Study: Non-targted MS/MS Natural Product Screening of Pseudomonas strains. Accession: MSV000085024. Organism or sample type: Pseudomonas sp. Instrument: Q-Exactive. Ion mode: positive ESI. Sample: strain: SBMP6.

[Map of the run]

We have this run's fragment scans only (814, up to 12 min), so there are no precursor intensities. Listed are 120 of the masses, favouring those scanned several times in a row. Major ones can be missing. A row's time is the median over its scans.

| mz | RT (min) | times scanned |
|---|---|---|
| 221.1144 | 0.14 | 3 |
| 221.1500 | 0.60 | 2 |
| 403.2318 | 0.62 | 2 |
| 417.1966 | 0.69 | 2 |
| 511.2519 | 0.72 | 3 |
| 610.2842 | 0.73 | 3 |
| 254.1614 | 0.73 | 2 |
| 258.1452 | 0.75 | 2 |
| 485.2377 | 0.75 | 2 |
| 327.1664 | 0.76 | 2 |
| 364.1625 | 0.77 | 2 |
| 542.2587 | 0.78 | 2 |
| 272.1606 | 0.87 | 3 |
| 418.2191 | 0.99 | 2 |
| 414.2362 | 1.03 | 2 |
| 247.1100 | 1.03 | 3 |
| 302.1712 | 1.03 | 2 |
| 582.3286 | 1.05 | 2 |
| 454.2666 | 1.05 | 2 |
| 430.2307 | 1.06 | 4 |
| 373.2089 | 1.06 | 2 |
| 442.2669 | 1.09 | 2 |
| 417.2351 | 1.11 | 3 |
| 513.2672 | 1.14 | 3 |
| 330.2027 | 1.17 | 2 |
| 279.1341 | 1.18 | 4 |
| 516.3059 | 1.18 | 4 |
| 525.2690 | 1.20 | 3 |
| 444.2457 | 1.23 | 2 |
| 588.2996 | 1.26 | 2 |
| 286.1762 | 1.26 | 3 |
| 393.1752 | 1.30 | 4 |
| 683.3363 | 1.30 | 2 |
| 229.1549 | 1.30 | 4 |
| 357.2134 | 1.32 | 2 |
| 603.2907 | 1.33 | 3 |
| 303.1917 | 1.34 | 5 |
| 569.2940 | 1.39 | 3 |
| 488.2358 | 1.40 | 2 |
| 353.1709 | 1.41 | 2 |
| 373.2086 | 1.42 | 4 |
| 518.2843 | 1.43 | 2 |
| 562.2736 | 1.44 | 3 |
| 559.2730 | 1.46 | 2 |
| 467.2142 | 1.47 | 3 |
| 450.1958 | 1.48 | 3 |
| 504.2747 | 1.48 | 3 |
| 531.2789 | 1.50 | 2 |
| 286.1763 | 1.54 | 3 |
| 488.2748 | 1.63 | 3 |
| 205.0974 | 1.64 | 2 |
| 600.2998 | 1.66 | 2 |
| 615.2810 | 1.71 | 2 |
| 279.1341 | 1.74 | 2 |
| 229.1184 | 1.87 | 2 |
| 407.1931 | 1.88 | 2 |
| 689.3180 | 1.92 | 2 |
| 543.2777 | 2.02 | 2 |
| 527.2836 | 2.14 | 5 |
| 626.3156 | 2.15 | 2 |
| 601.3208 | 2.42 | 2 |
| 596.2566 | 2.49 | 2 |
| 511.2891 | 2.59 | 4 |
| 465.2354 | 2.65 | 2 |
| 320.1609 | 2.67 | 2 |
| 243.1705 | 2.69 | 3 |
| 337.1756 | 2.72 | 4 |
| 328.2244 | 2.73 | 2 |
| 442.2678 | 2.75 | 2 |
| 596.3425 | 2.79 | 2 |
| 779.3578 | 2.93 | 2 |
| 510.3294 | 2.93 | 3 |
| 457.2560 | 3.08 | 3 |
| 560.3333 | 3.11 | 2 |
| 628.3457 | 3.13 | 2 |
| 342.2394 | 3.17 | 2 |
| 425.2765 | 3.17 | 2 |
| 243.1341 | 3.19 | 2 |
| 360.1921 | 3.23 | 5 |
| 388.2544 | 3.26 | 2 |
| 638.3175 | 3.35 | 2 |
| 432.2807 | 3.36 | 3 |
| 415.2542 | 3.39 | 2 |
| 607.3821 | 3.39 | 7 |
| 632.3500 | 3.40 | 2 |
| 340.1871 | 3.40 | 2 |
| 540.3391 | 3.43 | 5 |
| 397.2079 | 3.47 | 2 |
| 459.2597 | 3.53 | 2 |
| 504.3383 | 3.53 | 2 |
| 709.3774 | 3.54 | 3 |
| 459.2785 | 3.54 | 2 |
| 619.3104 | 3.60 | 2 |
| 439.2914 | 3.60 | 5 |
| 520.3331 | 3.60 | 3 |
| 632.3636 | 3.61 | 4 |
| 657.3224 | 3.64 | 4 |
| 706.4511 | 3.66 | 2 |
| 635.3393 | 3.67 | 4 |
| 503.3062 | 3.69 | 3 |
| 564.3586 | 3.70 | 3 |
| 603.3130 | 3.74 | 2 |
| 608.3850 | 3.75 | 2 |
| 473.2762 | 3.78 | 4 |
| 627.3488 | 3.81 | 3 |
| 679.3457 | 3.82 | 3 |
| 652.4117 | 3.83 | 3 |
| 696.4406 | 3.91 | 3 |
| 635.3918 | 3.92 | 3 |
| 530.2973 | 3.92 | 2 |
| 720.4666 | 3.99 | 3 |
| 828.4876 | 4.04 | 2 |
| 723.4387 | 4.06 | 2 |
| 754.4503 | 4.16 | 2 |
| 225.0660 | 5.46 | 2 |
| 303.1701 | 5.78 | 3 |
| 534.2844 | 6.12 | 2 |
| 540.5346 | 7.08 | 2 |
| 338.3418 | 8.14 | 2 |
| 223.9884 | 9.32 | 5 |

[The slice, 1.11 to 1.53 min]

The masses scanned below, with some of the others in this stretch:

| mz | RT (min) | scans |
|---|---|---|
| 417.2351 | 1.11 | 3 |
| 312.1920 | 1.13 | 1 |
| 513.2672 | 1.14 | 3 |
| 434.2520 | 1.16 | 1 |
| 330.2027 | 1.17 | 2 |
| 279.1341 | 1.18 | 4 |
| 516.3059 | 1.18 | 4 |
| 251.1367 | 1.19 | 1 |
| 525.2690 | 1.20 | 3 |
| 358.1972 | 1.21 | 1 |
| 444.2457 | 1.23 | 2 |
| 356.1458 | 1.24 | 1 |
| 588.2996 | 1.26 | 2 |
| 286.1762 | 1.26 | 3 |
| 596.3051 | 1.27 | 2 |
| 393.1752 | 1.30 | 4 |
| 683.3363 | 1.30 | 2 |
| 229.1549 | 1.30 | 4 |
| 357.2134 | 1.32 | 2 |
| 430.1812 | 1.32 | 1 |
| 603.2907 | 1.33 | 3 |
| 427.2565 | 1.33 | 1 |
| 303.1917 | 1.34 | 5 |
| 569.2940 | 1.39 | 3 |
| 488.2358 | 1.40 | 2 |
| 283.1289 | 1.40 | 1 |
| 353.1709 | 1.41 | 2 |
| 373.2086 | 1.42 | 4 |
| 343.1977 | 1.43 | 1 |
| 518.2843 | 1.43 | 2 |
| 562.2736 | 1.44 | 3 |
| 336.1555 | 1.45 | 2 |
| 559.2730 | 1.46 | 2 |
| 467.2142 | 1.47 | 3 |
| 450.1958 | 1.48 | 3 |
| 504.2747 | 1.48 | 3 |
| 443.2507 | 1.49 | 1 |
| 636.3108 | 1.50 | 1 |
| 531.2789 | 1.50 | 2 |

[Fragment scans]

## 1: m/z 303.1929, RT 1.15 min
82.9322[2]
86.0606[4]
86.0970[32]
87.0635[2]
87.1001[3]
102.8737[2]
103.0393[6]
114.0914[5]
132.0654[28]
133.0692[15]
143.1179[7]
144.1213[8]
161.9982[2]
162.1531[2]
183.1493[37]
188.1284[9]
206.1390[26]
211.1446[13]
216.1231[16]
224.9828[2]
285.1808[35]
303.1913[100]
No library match. Formula: undetermined. Fragments with one fitting formula: 143.1179 C7H15N2O+, 132.0654 C5H10NO3+, 114.0914 C6H12NO+, 103.0393 C4H7O3+, 86.0970 C5H12N+, 86.0606 C4H8NO+. Commonly read as 86.0970 (leucine or isoleucine immonium), though other structures fit.

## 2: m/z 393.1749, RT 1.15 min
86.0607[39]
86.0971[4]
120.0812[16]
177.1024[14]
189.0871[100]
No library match. Formula: undetermined. Fragments with one fitting formula: 120.0812 C8H10N+, 86.0607 C4H8NO+. Commonly read as 120.0812 (phenylalanine immonium), though other structures fit.

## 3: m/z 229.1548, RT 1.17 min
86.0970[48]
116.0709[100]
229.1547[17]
Ion C11H21N2O3+, likely [M+H]+ of C11H20N2O3; structure open. (p = 0.99). Class: Carboxylic acids and derivatives.
Structure candidates for C11H20N2O3 [M+H]+, most likely first: 0.29 H-Ile-Pro-OH, CCC(C)C(N)C(=O)N1CCCC1C(=O)O; 0.17 Leucylproline, CC(C)CC(N)C(=O)N1CCCC1C(=O)O; 0.54 something else
Annotated peaks: 86.0970: C5H12N+; 116.0709: C5H10NO2+; 229.1547: C11H21N2O3+ (precursor)

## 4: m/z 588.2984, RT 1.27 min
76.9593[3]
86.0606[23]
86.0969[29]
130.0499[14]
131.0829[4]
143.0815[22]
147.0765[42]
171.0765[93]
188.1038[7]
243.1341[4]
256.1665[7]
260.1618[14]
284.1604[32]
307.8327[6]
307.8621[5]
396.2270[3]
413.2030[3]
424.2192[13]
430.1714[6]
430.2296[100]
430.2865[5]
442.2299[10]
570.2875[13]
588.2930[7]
Ion C24H42N7O10+, likely [M+H]+ of C24H41N7O10; structure open. (p = 0.98). Class: Carboxylic acids and derivatives.
Annotated peaks: 86.0606: C4H8NO+; 86.0969: C5H12N+; 130.0499: C5H8NO3+; 143.0815: C6H11N2O2+; 147.0765: C5H11N2O3+; 171.0765: C7H11N2O3+; 188.1038: C7H14N3O3+; 256.1665: C12H22N3O3+; 284.1604: C13H22N3O4+; 430.1714: C19H28NO10+; 430.2296: C18H32N5O7+; 442.2299: C19H32N5O7+; 588.2930: C24H42N7O10+ (precursor)

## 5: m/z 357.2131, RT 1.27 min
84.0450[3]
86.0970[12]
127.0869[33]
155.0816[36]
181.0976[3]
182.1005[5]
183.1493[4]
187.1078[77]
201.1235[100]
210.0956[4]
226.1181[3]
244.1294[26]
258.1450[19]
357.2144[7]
Tentative composition C16H29N4O5+. This spectrum alone may not be enough to confirm it. (p = 0.76).
Structure candidates for C16H28N4O5 [M+H]+, most likely first: 0.07 CC(C)CC(N)C(=O)NCC(=O)N1CCCC1C(=O)NC(C)C(=O)O (in silico); 0.06 CCC(C)C(N)C(=O)NCC(=O)N1CCCC1C(=O)NC(C)C(=O)O (in silico); 0.87 something else
Annotated peaks: 86.0970: C5H12N+; 127.0869: C6H11N2O+; 155.0816: C7H11N2O2+; 187.1078: C8H15N2O3+; 201.1235: C9H17N2O3+; 244.1294: C10H18N3O4+; 258.1450: C11H20N3O4+ (C5H9NO lost); 357.2144: C16H29N4O5+ (precursor)

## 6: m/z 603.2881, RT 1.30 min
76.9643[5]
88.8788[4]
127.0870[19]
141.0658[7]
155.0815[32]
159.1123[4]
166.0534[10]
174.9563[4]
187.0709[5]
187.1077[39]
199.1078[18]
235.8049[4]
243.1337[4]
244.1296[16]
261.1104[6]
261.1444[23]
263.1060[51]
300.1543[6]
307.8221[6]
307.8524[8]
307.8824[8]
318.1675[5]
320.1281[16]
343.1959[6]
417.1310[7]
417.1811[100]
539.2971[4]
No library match. Formula: undetermined. Fragments with one fitting formula: 155.0815 C7H11N2O2+, 141.0658 C6H9N2O2+, 127.0870 C6H11N2O+.

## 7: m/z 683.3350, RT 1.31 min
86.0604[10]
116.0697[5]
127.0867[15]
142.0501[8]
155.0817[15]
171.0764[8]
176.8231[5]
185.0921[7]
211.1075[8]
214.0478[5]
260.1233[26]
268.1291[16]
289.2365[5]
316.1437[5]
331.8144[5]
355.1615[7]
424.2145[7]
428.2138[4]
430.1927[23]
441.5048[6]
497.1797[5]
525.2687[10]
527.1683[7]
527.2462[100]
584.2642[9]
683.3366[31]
Ion C29H47N8O11+, likely [M+H]+ of C29H46N8O11; structure open. (p = 0.77).
Annotated peaks: 86.0604: C4H8NO+; 127.0867: C6H11N2O+; 142.0501: C6H8NO3+; 155.0817: C7H11N2O2+; 171.0764: C7H11N2O3+; 185.0921: C8H13N2O3+; 211.1075: C10H15N2O3+; 260.1233: C8H16N6O4+•; 268.1291: C12H18N3O4+; 525.2687: C23H37N6O8+; 527.2462: C22H35N6O9+; 683.3366: C29H47N8O11+ (precursor)

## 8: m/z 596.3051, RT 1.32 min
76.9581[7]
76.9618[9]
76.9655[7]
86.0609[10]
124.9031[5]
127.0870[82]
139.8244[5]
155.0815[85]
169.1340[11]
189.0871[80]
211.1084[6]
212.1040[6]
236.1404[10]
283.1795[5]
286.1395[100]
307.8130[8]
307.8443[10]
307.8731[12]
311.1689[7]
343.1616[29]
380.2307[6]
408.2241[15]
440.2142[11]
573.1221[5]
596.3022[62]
Ion C26H42N7O9+, likely [M+H]+ of C26H41N7O9; structure open. (p = 0.84). Class: Polypeptides.
Structure candidates for C26H41N7O9 [M+H]+, most likely first: 0.13 CC(C)C(NC(=O)C1CCCN1C(=O)CN)C(=O)NCC(=O)N1CCCC1C(=O)N1CC(O)CC1C(=O)NCC(=O)O (in silico); 0.87 something else
Annotated peaks: 86.0609: C4H8NO+; 127.0870: C6H11N2O+; 155.0815: C7H11N2O2+; 169.1340: C9H17N2O+; 189.0871: C7H13N2O4+; 211.1084: C10H15N2O3+; 212.1040: C9H14N3O3+; 236.1404: C12H18N3O2+; 286.1395: C12H20N3O5+; 311.1689: C9H23N6O6+; 343.1616: C14H23N4O6+; 380.2307: C18H30N5O4+; 440.2142: C19H30N5O7+; 596.3022: C26H42N7O9+ (precursor)

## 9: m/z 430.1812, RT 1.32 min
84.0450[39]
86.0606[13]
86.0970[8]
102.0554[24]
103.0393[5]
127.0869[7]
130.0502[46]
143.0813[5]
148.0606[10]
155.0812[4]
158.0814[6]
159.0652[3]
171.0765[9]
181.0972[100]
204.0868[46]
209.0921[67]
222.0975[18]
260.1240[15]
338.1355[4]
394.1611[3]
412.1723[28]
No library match. Formula candidates: C18H28N3O9+, score 0.13. Mass differences fit H2O to 412.1723. Fragments with one fitting formula: 171.0765 C7H11N2O3+, 158.0814 C7H12NO3+, 148.0606 C5H10NO4+, 130.0502 C5H8NO3+, 127.0869 C6H11N2O+, 102.0554 C4H8NO2+, 86.0970 C5H12N+, 86.0606 C4H8NO+, 84.0450 C4H6NO+. Commonly read as 84.0450 (glutamate or glutamine fragment), though other structures fit.

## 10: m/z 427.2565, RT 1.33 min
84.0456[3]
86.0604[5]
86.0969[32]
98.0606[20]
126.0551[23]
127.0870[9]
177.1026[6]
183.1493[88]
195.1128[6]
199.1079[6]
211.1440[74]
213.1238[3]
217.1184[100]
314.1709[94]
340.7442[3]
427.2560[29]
Ion C20H35N4O6+, likely [M+H]+ of C20H34N4O6; structure open. (p = 1.00). Class: Polypeptides.
Structure candidates for C20H34N4O6 [M+H]+, most likely first: 0.12 CC(C)CC(N)C(=O)N1CCCC1C(=O)N1CCCC1C(=O)NC(C(=O)O)C(C)O (in silico); 0.08 CCC(C)C(N)C(=O)N1CCCC1C(=O)N1CCCC1C(=O)NC(C(=O)O)C(C)O (in silico); 0.80 something else
Annotated peaks: 86.0604: C4H8NO+; 86.0969: C5H12N+; 98.0606: C5H8NO+; 126.0551: C6H8NO2+; 127.0870: C6H11N2O+; 177.1026: C10H13N2O+; 183.1493: C10H19N2O+; 195.1128: C10H15N2O2+; 199.1079: C9H15N2O3+; 211.1440: C11H19N2O2+; 217.1184: C9H17N2O4+; 314.1709: C14H24N3O5+; 427.2560: C20H35N4O6+ (precursor)

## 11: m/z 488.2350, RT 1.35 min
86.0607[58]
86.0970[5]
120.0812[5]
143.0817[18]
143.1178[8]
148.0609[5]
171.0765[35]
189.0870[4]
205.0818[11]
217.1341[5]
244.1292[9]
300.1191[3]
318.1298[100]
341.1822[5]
[M+H]+ of C20H33N5O9; a weak lead is CC(C)CC(NC(=O)CN)C(=O)N1CC(O)CC1C(=O)NCC(=O)NC(CCC(=O)O)C(=O)O or something close to it. (p = 0.52).
Structure candidates for C20H33N5O9 [M+H]+, most likely first: 0.41 CC(C)CC(NC(=O)CN)C(=O)N1CC(O)CC1C(=O)NCC(=O)NC(CCC(=O)O)C(=O)O; 0.04 CCC(C)C(NC(=O)CN)C(=O)N1CC(O)CC1C(=O)NCC(=O)NC(CCC(=O)O)C(=O)O (in silico); 0.55 something else
Annotated peaks: 86.0607: C4H8NO+; 86.0970: C5H12N+; 120.0812: C8H10N+; 143.0817: C6H11N2O2+; 143.1178: C7H15N2O+; 148.0609: C5H10NO4+; 171.0765: C7H11N2O3+; 189.0870: C7H13N2O4+; 205.0818: C7H13N2O5+; 217.1341: C13H17N2O+; 244.1292: C10H18N3O4+; 318.1298: C12H20N3O7+

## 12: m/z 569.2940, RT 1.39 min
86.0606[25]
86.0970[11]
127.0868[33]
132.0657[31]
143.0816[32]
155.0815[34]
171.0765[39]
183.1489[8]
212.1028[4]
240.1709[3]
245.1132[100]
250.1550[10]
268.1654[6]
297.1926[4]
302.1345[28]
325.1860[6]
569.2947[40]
Tentative composition C25H41N6O9+. (p = 0.65).
Structure candidates for C25H40N6O9 [M+H]+, most likely first: 0.14 CC(C)CC(NC(=O)C1CCCN1C(=O)CN)C(=O)NCC(=O)N1CC(O)CC1C(=O)N1CC(O)CC1C(=O)O (in silico); 0.86 something else
Annotated peaks: 86.0606: C4H8NO+; 86.0970: C5H12N+; 127.0868: C6H11N2O+; 132.0657: C5H10NO3+; 143.0816: C6H11N2O2+; 155.0815: C7H11N2O2+; 171.0765: C7H11N2O3+; 183.1489: C10H19N2O+; 245.1132: C10H17N2O5+; 250.1550: C13H20N3O2+; 268.1654: C13H22N3O3+; 302.1345: C12H20N3O6+; 325.1860: C14H29O8+; 569.2947: C25H41N6O9+ (precursor)

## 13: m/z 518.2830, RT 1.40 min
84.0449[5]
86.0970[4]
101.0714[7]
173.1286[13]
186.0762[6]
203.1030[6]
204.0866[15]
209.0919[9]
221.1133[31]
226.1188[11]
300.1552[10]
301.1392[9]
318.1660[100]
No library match. Formula: undetermined. Fragments with one fitting formula: 173.1286 C8H17N2O2+, 101.0714 C4H9N2O+.

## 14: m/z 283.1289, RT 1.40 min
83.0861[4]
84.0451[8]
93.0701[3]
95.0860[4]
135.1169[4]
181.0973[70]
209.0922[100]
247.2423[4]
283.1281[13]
The ion is C13H19N2O5+. (p = 0.99). Class: Carboxylic acids and derivatives.
Annotated peaks: 83.0861: C6H11+; 84.0451: C4H6NO+; 181.0973: C9H13N2O2+; 209.0922: C10H13N2O3+ (C3H6O2 lost); 283.1281: C13H19N2O5+ (precursor)

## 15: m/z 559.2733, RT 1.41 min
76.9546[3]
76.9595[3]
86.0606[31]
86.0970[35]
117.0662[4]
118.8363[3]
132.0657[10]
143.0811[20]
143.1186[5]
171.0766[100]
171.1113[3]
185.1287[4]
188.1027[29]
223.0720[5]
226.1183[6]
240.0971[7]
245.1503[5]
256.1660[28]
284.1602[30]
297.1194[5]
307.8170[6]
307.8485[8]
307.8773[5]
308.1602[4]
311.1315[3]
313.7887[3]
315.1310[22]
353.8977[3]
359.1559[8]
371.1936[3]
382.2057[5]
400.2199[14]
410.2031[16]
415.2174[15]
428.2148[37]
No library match. Formula: undetermined. Fragments with one fitting formula: 171.0766 C7H11N2O3+, 132.0657 C5H10NO3+, 86.0970 C5H12N+, 86.0606 C4H8NO+. Commonly read as 86.0970 (leucine or isoleucine immonium), though other structures fit.

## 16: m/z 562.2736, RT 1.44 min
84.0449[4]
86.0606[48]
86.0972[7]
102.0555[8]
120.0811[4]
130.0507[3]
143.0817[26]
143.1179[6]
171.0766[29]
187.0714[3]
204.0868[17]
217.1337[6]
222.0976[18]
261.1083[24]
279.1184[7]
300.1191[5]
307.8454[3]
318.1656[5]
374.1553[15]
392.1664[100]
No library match. Formula: undetermined. Fragments with one fitting formula: 171.0766 C7H11N2O3+, 143.1179 C7H15N2O+, 143.0817 C6H11N2O2+, 102.0555 C4H8NO2+, 86.0606 C4H8NO+.

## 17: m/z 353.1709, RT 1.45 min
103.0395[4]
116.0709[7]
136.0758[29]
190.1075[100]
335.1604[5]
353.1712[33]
Ion C17H25N2O6+, likely [M+H]+ of C17H24N2O6; structure open. (p = 1.00). Class: Carboxylic acids and derivatives.
Structure candidates for C17H24N2O6 [M+H]+, most likely first: 0.22 NC(Cc1ccc(O)cc1)C(=O)N1CCCC1C(=O)OCC(O)CO (in silico); 0.78 something else
Annotated peaks: 103.0395: C4H7O3+; 116.0709: C5H10NO2+; 136.0758: C8H10NO+; 190.1075: C8H16NO4+; 335.1604: C17H23N2O5+ (H2O lost); 353.1712: C17H25N2O6+ (precursor)

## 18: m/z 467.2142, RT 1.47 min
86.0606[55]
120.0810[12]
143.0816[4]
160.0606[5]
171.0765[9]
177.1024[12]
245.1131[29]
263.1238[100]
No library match. Formula candidates: C21H31N4O8+, score 0.41. Fragments with one fitting formula: 171.0765 C7H11N2O3+, 120.0810 C8H10N+, 86.0606 C4H8NO+.

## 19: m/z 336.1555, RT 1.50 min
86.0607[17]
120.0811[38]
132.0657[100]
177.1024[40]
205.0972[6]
The ion is C16H22N3O5+. (p = 1.00). Class: Carboxylic acids and derivatives. Possibly formed in the source.
Annotated peaks: 86.0607: C4H8NO+; 120.0811: C8H10N+; 132.0657: C5H10NO3+; 177.1024: C10H13N2O+; 205.0972: C11H13N2O2+

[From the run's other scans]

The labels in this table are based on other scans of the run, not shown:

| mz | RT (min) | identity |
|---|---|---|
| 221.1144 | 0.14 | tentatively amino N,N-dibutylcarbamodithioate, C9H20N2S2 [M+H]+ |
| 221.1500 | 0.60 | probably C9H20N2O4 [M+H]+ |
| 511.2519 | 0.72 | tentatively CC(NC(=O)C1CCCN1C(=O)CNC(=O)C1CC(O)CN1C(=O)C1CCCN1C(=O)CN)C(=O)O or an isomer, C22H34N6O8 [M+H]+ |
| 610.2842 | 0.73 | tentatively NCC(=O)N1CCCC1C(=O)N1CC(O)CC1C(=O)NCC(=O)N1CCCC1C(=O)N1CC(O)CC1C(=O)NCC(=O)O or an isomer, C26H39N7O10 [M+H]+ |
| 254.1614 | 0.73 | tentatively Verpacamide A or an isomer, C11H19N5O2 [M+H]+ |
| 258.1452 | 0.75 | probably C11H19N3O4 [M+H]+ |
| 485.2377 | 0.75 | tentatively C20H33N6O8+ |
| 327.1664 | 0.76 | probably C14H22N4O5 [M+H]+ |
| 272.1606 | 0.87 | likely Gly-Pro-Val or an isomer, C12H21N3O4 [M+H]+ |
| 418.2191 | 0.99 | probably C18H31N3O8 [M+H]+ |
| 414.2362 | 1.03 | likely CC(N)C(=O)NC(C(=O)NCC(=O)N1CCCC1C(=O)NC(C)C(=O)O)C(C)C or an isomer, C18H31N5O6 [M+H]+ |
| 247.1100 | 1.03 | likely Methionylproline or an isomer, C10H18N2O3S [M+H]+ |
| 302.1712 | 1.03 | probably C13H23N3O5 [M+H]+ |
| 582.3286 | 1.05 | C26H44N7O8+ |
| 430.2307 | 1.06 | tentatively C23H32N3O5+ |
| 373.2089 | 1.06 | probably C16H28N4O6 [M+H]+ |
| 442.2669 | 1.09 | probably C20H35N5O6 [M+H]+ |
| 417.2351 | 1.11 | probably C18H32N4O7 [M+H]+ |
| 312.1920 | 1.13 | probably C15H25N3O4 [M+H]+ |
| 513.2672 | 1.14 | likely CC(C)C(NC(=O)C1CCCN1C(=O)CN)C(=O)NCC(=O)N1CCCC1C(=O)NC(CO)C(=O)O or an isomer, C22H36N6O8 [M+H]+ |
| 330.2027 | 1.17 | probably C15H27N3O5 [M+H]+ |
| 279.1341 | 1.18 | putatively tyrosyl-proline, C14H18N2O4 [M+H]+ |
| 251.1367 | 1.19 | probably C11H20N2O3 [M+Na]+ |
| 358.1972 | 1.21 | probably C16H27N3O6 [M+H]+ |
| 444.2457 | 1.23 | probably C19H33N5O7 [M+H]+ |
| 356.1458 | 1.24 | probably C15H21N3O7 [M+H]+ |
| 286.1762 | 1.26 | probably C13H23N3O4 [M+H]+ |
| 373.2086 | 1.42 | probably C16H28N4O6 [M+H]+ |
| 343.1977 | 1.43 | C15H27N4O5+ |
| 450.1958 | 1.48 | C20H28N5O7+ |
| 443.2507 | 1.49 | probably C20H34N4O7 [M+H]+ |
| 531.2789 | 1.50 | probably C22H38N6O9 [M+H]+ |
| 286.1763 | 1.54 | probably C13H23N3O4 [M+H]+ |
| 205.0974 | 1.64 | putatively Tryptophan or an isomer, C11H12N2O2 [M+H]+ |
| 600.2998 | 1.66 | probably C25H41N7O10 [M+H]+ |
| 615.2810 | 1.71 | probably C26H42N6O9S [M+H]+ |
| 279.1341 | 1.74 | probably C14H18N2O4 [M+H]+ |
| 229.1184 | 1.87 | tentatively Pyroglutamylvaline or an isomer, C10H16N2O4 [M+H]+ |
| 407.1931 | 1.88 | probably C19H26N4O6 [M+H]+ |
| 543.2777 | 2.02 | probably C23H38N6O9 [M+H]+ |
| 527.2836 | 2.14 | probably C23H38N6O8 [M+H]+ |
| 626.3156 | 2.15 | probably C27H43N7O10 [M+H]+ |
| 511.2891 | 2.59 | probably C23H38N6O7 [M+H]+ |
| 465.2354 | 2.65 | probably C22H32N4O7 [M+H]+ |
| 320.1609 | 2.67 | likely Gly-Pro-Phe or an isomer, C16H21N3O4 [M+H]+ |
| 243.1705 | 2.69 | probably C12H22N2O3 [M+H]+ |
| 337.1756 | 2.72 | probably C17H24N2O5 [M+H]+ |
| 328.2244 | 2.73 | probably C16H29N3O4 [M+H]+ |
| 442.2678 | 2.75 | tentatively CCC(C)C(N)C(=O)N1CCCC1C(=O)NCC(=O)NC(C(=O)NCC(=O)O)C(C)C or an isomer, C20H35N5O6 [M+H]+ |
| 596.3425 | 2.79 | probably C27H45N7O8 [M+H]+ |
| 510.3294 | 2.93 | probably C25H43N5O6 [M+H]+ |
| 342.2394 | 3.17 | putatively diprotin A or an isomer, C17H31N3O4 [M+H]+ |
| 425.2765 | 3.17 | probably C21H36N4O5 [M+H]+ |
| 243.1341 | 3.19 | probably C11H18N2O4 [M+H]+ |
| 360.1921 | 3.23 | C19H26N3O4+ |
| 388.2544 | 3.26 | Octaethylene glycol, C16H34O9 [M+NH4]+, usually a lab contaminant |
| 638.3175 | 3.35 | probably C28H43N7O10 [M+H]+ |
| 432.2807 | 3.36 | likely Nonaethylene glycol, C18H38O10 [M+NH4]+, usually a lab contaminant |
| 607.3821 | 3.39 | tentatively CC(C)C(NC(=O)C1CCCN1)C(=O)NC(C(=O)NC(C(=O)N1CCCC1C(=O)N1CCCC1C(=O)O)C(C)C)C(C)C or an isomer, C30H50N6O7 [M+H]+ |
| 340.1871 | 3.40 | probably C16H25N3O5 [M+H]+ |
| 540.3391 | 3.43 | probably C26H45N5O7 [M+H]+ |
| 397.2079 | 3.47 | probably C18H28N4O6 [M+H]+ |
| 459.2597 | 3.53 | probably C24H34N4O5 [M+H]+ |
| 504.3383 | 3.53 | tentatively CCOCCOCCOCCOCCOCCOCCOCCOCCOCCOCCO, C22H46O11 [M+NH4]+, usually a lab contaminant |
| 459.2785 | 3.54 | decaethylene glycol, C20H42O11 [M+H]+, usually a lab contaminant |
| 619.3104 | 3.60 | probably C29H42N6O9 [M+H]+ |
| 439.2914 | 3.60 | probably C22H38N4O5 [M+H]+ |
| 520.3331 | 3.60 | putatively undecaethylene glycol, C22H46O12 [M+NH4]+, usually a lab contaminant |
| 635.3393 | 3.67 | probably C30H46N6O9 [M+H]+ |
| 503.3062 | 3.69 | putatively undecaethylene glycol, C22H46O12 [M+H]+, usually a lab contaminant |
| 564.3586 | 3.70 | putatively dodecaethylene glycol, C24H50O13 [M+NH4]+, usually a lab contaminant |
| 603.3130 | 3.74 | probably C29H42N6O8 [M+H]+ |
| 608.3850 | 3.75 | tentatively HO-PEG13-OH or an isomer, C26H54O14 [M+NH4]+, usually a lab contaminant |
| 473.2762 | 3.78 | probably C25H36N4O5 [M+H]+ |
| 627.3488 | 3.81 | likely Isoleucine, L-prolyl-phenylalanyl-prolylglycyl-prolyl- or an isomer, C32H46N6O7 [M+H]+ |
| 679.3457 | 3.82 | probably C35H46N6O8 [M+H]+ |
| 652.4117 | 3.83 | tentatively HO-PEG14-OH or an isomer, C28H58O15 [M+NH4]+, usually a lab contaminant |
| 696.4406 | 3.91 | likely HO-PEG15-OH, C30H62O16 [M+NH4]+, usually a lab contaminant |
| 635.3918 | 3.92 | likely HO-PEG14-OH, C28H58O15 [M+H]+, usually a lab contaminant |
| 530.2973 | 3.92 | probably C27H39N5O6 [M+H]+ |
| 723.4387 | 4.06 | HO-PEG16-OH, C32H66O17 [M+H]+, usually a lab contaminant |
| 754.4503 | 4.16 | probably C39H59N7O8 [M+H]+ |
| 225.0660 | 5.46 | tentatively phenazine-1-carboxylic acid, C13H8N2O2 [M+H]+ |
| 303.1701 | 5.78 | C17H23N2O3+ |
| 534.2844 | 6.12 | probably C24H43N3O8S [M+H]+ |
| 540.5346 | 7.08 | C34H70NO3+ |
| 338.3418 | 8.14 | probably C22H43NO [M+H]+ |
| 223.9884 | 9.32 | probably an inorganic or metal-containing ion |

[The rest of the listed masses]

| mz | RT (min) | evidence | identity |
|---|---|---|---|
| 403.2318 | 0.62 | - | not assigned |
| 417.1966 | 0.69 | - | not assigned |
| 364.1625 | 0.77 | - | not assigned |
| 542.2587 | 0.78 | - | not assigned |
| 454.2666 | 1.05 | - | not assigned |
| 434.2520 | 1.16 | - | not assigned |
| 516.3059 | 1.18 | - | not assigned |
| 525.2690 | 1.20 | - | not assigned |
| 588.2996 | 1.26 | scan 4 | probably C24H41N7O10 [M+H]+ |
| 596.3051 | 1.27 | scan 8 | probably C26H41N7O9 [M+H]+ |
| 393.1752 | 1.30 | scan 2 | not assigned |
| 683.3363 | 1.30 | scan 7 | probably C29H46N8O11 [M+H]+ |
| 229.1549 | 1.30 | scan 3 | probably C11H20N2O3 [M+H]+ |
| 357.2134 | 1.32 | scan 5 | tentatively C16H29N4O5+ |
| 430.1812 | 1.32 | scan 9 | not assigned |
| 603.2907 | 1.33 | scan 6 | not assigned |
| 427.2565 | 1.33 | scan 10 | probably C20H34N4O6 [M+H]+ |
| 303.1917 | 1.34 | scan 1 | not assigned |
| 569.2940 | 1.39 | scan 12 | tentatively C25H41N6O9+ |
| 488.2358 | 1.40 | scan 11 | tentatively CC(C)CC(NC(=O)CN)C(=O)N1CC(O)CC1C(=O)NCC(=O)NC(CCC(=O)O)C(=O)O or an isomer, C20H33N5O9 [M+H]+ |
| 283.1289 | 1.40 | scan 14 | C13H19N2O5+ |
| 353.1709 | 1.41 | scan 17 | probably C17H24N2O6 [M+H]+ |
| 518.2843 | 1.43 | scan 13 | not assigned |
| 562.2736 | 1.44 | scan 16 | not assigned |
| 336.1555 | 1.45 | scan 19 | C16H22N3O5+ |
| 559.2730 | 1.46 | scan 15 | not assigned |
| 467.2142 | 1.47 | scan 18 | not assigned |
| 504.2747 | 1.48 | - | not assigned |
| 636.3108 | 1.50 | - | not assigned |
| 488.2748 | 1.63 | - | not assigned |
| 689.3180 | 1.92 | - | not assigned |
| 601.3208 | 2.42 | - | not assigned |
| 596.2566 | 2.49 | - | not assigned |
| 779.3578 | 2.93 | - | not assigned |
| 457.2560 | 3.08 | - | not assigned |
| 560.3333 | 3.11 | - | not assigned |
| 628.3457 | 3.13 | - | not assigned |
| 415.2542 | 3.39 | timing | probably [M+H]+ of the molecule that gives 432.2807 (likely Nonaethylene glycol), usually a lab contaminant |
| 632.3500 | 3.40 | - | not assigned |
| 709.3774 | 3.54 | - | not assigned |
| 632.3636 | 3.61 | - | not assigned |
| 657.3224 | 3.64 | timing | probably [M+Na]+ of the molecule that gives 635.3393 (C30H46N6O9) |
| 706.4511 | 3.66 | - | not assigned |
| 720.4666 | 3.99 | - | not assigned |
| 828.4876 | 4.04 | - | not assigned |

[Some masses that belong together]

- At 3.36 min, 2 masses probably come from one molecule, likely Nonaethylene glycol (C18H38O10), usually a lab contaminant: 432.2807 [M+NH4]+ and 415.2542 [M+H]+.
- At 3.67 min, 2 masses probably come from one molecule, C30H46N6O9: 635.3393 [M+H]+ and 657.3224 [M+Na]+.